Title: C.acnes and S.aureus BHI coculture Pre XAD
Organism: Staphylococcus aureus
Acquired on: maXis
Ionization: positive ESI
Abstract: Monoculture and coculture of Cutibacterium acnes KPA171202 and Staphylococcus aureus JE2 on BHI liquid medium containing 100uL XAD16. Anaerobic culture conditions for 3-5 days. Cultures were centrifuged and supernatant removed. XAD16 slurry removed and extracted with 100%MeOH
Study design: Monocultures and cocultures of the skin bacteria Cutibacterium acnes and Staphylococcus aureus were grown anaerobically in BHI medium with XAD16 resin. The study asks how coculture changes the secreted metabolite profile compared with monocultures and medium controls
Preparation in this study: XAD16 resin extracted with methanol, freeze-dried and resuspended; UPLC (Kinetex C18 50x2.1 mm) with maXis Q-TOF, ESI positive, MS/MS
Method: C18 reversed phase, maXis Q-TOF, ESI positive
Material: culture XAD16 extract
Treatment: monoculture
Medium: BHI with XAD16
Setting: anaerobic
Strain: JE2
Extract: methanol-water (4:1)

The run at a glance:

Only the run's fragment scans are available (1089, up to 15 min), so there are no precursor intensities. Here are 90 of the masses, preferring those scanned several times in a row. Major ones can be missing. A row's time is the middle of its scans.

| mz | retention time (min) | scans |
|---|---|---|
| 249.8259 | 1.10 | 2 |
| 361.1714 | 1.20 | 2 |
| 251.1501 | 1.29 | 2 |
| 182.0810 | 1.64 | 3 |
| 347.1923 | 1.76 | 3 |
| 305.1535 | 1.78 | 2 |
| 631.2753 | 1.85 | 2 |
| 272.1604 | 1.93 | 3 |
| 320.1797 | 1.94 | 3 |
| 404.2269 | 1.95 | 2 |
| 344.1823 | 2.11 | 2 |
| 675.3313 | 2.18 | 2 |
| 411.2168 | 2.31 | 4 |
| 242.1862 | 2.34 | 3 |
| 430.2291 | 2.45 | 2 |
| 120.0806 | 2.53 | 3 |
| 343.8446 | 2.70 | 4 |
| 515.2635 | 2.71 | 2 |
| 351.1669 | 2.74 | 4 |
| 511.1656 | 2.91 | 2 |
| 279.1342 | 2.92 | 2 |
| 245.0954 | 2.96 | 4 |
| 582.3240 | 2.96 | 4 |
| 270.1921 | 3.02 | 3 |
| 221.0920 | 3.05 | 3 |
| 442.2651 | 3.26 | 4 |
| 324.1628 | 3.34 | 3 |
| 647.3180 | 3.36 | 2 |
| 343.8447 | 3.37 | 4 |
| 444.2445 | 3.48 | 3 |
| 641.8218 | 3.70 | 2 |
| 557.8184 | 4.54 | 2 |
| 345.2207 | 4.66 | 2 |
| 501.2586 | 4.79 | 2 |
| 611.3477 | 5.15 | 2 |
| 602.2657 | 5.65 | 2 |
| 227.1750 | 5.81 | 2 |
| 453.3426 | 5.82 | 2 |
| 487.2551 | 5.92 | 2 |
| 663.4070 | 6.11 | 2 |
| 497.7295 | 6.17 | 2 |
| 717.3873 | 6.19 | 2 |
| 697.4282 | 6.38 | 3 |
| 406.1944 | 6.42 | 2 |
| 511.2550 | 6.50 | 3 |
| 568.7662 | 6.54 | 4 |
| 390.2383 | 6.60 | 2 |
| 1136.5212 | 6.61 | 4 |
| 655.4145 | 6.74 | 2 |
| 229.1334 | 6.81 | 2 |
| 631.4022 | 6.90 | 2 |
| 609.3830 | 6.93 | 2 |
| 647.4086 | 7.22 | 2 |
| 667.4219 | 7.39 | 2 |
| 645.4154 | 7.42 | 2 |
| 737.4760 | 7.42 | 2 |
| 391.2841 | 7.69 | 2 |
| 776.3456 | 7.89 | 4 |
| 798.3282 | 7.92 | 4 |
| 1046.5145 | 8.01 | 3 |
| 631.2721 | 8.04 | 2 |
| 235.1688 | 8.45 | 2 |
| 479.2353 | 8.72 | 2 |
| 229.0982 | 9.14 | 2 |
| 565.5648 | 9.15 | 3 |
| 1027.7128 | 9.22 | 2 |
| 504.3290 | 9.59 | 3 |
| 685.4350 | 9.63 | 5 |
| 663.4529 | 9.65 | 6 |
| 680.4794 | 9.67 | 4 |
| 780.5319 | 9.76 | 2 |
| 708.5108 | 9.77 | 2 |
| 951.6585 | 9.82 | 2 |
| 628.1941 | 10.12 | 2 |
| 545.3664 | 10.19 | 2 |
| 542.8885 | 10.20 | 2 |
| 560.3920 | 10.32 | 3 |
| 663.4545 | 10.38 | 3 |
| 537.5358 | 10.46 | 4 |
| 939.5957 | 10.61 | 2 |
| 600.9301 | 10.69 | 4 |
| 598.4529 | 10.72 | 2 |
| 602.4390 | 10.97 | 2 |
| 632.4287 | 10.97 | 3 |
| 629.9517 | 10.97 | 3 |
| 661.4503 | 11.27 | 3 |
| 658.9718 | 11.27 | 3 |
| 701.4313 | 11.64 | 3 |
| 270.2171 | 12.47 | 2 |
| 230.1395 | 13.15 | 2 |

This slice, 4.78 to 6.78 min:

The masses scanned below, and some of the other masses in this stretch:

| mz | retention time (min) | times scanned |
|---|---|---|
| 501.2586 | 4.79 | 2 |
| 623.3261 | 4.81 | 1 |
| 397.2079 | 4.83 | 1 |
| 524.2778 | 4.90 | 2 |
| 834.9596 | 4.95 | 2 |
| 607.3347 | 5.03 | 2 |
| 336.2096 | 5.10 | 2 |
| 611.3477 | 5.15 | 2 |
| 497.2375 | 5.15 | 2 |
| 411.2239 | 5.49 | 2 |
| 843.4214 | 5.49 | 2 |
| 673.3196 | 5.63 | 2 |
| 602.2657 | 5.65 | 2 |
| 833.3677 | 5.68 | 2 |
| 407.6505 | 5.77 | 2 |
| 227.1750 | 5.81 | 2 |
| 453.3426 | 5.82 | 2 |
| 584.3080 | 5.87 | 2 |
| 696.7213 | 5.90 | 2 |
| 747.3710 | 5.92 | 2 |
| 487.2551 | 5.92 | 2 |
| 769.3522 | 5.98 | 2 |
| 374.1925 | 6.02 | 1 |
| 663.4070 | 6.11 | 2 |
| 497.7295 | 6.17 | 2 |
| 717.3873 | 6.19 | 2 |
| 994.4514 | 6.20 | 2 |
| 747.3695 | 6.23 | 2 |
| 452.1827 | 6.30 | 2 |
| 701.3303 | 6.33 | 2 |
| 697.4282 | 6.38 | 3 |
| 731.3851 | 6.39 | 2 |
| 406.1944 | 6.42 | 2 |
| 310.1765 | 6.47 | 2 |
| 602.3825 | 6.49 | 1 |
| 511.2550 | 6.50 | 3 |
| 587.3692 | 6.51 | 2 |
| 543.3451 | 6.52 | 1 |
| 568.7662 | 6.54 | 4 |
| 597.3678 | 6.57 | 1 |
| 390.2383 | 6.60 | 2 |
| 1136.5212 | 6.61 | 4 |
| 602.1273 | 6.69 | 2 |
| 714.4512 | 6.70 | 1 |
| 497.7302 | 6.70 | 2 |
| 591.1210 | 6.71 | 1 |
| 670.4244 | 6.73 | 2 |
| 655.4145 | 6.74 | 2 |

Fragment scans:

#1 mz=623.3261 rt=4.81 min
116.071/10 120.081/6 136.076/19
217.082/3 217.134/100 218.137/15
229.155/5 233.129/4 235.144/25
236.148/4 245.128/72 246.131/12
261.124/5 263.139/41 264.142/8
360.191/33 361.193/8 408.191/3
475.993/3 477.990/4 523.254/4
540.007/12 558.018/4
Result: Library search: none. Formula: undetermined. Fragments with one fitting formula: 136.076 C8H10NO+, 120.081 C8H10N+, 116.071 C5H10NO2+.

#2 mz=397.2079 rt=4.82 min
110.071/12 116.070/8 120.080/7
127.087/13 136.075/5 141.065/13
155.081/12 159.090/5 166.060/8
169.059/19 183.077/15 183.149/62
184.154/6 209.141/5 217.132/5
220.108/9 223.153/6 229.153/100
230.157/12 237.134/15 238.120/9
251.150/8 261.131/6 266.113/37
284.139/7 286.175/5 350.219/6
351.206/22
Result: C18H29N4O6+; most likely C18H28N4O6 as [M+H]+. No structure assigned.
Ranked candidates for C18H28N4O6 [M+H]+:
  CCC(C)C(NC(=O)C1CCCN1C(=O)CNC(=O)C1CCC(=O)N1)C(=O)O (in silico), p=0.18
  CC(C)CC(NC(=O)C1CCCN1C(=O)CNC(=O)C1CCC(=O)N1)C(=O)O (in silico), p=0.05
  other, p=0.77
Fragment ions:
  110.071 C5H8N3+
  116.070 C5H10NO2+
  120.080 C8H10N+
  127.087 C6H11N2O+
  136.075 C8H10NO+
  141.065 C6H9N2O2+
  155.081 C7H11N2O2+
  166.060 C7H8N3O2+
  183.077 C8H11N2O3+
  183.149 C10H19N2O+
  220.108 C11H14N3O2+ loss of C7H15NO4
  223.153 C10H23O5+ loss of C8H6N4O
  237.134 C11H17N4O2+ loss of C7H12O4
  251.150 C12H19N4O2+ loss of C6H10O4
  266.113 C12H16N3O4+ loss of C6H13NO2
  284.139 C16H18N3O2+
  286.175 C13H24N3O4+ loss of C5H5NO2

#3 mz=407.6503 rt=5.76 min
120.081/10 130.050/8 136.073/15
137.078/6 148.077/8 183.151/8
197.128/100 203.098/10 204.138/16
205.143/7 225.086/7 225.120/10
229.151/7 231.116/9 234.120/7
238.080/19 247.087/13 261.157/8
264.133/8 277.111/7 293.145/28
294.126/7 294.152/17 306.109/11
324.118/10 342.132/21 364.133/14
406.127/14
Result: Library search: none. Formula: undetermined. Fragments with one fitting formula: 130.050 C5H8NO3+, 120.081 C8H10N+.

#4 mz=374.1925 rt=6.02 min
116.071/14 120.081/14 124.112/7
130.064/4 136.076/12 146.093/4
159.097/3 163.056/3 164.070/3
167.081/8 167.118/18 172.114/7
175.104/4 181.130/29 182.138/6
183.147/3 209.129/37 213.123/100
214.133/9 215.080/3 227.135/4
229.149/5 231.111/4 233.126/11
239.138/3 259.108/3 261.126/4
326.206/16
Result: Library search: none. Formula: undetermined. Fragments with one fitting formula: 167.118 C9H15N2O+, 167.081 C8H11N2O2+, 136.076 C8H10NO+, 124.112 C8H14N+, 120.081 C8H10N+, 116.071 C5H10NO2+.

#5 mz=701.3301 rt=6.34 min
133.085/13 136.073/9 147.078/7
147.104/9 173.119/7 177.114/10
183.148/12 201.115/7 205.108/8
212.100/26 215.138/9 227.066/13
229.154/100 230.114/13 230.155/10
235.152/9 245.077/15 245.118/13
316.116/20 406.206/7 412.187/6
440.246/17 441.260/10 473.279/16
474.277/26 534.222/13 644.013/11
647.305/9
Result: Ion C35H42FN10O5+; neutral C35H41FN10O5, RDBE 20; structure open.
Fragment ions:
  147.104 C5H12FN4+
  173.119 C7H14FN4+
  201.115 C8H14FN4O+
  205.108 C10H13N4O+
  227.066 C9H11N2O5+
  229.154 C11H21N2O3+
  245.118 C12H18FO4+
  440.246 C24H31FN5O2+

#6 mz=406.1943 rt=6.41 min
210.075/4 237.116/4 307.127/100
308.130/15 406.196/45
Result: C18H29N3NaO6+; most likely C18H29N3O6 as [M+Na]+. No structure assigned.
Fragment ions:
  307.127 C13H20N2NaO5+ loss of C5H9NO
  406.196 C18H29N3NaO6+ precursor

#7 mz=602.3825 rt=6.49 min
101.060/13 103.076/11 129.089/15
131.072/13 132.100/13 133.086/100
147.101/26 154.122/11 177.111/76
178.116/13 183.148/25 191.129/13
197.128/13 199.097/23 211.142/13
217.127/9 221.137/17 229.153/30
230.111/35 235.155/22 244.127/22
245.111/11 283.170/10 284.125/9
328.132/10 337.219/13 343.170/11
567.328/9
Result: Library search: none. Formula: undetermined. Fragments with one fitting formula: 133.086 C6H13O3+, 101.060 C5H9O2+.

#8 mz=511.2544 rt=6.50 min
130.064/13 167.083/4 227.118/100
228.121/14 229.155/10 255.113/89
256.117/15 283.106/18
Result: C27H35N4O6+; most likely C27H34N4O6 as [M+H]+. No structure assigned.
Fragment ions:
  130.064 C9H8N+
  227.118 C14H15N2O+
  229.155 C11H21N2O3+
  255.113 C15H15N2O2+

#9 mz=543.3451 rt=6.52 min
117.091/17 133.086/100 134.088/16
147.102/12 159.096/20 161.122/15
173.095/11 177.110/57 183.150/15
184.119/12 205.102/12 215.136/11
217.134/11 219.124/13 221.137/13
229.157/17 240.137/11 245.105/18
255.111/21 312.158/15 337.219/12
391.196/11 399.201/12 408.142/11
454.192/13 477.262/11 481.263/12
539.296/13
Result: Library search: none. Formula: undetermined. Fragments with one fitting formula: 133.086 C6H13O3+, 117.091 C6H13O2+.

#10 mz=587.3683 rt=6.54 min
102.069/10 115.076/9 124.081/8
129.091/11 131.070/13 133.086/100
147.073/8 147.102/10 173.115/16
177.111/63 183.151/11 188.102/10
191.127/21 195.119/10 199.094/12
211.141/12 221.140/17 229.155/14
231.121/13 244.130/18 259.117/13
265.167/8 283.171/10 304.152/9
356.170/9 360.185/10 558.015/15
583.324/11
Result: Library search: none. Formula: undetermined. Fragments with one fitting formula: 147.102 C7H15O3+, 133.086 C6H13O3+, 129.091 C7H13O2+, 115.076 C6H11O2+.

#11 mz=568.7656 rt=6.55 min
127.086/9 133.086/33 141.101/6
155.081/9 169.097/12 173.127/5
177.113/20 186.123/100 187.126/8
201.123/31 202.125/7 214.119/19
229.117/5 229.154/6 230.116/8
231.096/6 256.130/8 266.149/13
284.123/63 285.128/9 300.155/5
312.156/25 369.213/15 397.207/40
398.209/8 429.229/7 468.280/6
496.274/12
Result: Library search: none. Formula: undetermined. Fragments with one fitting formula: 155.081 C7H11N2O2+, 133.086 C6H13O3+.

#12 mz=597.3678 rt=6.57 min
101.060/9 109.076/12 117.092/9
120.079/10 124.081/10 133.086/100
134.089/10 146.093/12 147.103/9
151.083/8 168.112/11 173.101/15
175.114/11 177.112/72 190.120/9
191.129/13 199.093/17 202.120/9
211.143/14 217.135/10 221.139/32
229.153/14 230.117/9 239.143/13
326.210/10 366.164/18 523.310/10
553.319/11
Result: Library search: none. Formula: undetermined. Fragments with one fitting formula: 133.086 C6H13O3+, 109.076 C6H9N2+, 101.060 C5H9O2+.

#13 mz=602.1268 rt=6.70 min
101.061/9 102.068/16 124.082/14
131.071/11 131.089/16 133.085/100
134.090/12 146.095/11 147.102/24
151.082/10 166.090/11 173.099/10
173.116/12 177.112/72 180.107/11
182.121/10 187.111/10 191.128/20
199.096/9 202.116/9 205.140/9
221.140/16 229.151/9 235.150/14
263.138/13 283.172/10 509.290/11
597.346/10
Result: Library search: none. Formula: undetermined. Fragments with one fitting formula: 147.102 C7H15O3+, 131.071 C6H11O3+.

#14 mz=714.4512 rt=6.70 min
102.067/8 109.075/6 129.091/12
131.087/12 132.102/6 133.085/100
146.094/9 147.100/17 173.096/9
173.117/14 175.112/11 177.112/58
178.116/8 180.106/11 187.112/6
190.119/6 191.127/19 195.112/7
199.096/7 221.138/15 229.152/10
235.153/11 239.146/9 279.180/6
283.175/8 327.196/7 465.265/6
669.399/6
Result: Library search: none. Formula: undetermined. Fragments with one fitting formula: 173.117 C9H17O3+, 132.102 C6H14NO2+, 129.091 C7H13O2+, 109.075 C6H9N2+.

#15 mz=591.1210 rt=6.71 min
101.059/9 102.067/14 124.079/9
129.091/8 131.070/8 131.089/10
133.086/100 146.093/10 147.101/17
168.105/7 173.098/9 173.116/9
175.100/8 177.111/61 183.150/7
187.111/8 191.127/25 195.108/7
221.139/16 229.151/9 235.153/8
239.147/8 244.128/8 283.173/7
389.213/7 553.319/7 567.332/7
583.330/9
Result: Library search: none. Formula: undetermined. Fragments with one fitting formula: 133.086 C6H13O3+, 131.070 C6H11O3+, 129.091 C7H13O2+, 101.059 C5H9O2+.

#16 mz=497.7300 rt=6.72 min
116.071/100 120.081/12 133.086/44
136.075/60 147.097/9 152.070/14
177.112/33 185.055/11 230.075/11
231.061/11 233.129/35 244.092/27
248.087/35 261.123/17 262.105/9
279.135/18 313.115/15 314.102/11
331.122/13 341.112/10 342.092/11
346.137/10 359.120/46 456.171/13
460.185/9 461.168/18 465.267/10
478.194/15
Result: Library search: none. Formula: undetermined. Fragments with one fitting formula: 133.086 C6H13O3+, 120.081 C8H10N+.

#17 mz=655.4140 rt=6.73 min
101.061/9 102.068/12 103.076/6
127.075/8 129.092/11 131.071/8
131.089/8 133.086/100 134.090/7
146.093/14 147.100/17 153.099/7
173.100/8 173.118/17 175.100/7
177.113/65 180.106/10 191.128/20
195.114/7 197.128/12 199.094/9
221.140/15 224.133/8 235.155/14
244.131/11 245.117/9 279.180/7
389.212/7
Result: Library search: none. Formula: undetermined. Fragments with one fitting formula: 173.118 C9H17O3+, 146.093 C5H12N3O2+, 133.086 C6H13O3+, 127.075 C7H11O2+, 103.076 C5H11O2+.

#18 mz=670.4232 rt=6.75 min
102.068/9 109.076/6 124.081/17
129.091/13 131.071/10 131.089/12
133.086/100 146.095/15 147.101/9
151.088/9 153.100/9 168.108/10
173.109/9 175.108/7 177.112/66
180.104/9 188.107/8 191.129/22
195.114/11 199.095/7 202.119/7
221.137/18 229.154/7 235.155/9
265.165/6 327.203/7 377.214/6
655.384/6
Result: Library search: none. Formula: undetermined. Fragments with one fitting formula: 133.086 C6H13O3+, 129.091 C7H13O2+, 109.076 C6H9N2+.

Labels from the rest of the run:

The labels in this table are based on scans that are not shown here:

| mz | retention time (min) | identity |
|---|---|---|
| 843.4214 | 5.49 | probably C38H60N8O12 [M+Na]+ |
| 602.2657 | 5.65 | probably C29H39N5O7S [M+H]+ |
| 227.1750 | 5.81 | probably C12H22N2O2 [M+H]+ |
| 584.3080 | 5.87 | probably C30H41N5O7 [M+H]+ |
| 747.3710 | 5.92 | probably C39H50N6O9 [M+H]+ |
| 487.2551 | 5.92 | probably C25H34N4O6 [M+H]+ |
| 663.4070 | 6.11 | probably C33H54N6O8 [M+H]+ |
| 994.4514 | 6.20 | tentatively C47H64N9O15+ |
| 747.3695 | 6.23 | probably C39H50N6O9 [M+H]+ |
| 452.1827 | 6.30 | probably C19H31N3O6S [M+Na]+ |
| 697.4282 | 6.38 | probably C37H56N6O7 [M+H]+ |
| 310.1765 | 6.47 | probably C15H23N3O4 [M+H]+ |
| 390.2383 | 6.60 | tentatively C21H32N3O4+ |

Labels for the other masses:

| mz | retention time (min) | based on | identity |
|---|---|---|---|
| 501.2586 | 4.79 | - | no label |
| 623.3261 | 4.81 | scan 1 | no label |
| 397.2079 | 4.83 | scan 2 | probably C18H28N4O6 [M+H]+ |
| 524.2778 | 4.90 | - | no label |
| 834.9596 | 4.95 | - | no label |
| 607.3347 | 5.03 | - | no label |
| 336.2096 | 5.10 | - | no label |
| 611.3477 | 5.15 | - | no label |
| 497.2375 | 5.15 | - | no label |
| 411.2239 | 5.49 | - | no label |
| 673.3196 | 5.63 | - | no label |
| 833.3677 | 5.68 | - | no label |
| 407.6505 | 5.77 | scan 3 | no label |
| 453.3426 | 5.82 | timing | probably [2M+H]+ of the molecule that gives 227.1750 (C12H22N2O2) |
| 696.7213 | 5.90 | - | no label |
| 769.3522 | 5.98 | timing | probably [M+Na]+ of the molecule that gives 747.3710 (C39H50N6O9) |
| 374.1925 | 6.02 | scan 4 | no label |
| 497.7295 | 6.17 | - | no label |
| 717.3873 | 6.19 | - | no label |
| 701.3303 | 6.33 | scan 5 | C35H42FN10O5+ |
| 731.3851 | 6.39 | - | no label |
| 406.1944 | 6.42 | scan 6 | probably C18H29N3O6 [M+Na]+ |
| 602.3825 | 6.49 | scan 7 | no label |
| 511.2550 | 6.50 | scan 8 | probably C27H34N4O6 [M+H]+ |
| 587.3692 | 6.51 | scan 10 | no label |
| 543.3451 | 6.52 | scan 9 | no label |
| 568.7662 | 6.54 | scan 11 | no label |
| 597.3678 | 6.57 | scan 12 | no label |
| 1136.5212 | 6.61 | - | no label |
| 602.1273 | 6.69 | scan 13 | no label |
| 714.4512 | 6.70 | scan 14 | no label |
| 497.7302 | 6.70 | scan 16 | no label |
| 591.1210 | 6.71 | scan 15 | no label |
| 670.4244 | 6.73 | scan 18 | no label |
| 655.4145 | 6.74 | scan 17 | no label |

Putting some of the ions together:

- At 5.81 min, 2 masses probably come from one molecule, C12H22N2O2: 227.1750 [M+H]+ and 453.3426 [2M+H]+.
- At 5.92 min, 2 masses probably come from one molecule, C39H50N6O9: 747.3710 [M+H]+ and 769.3522 [M+Na]+.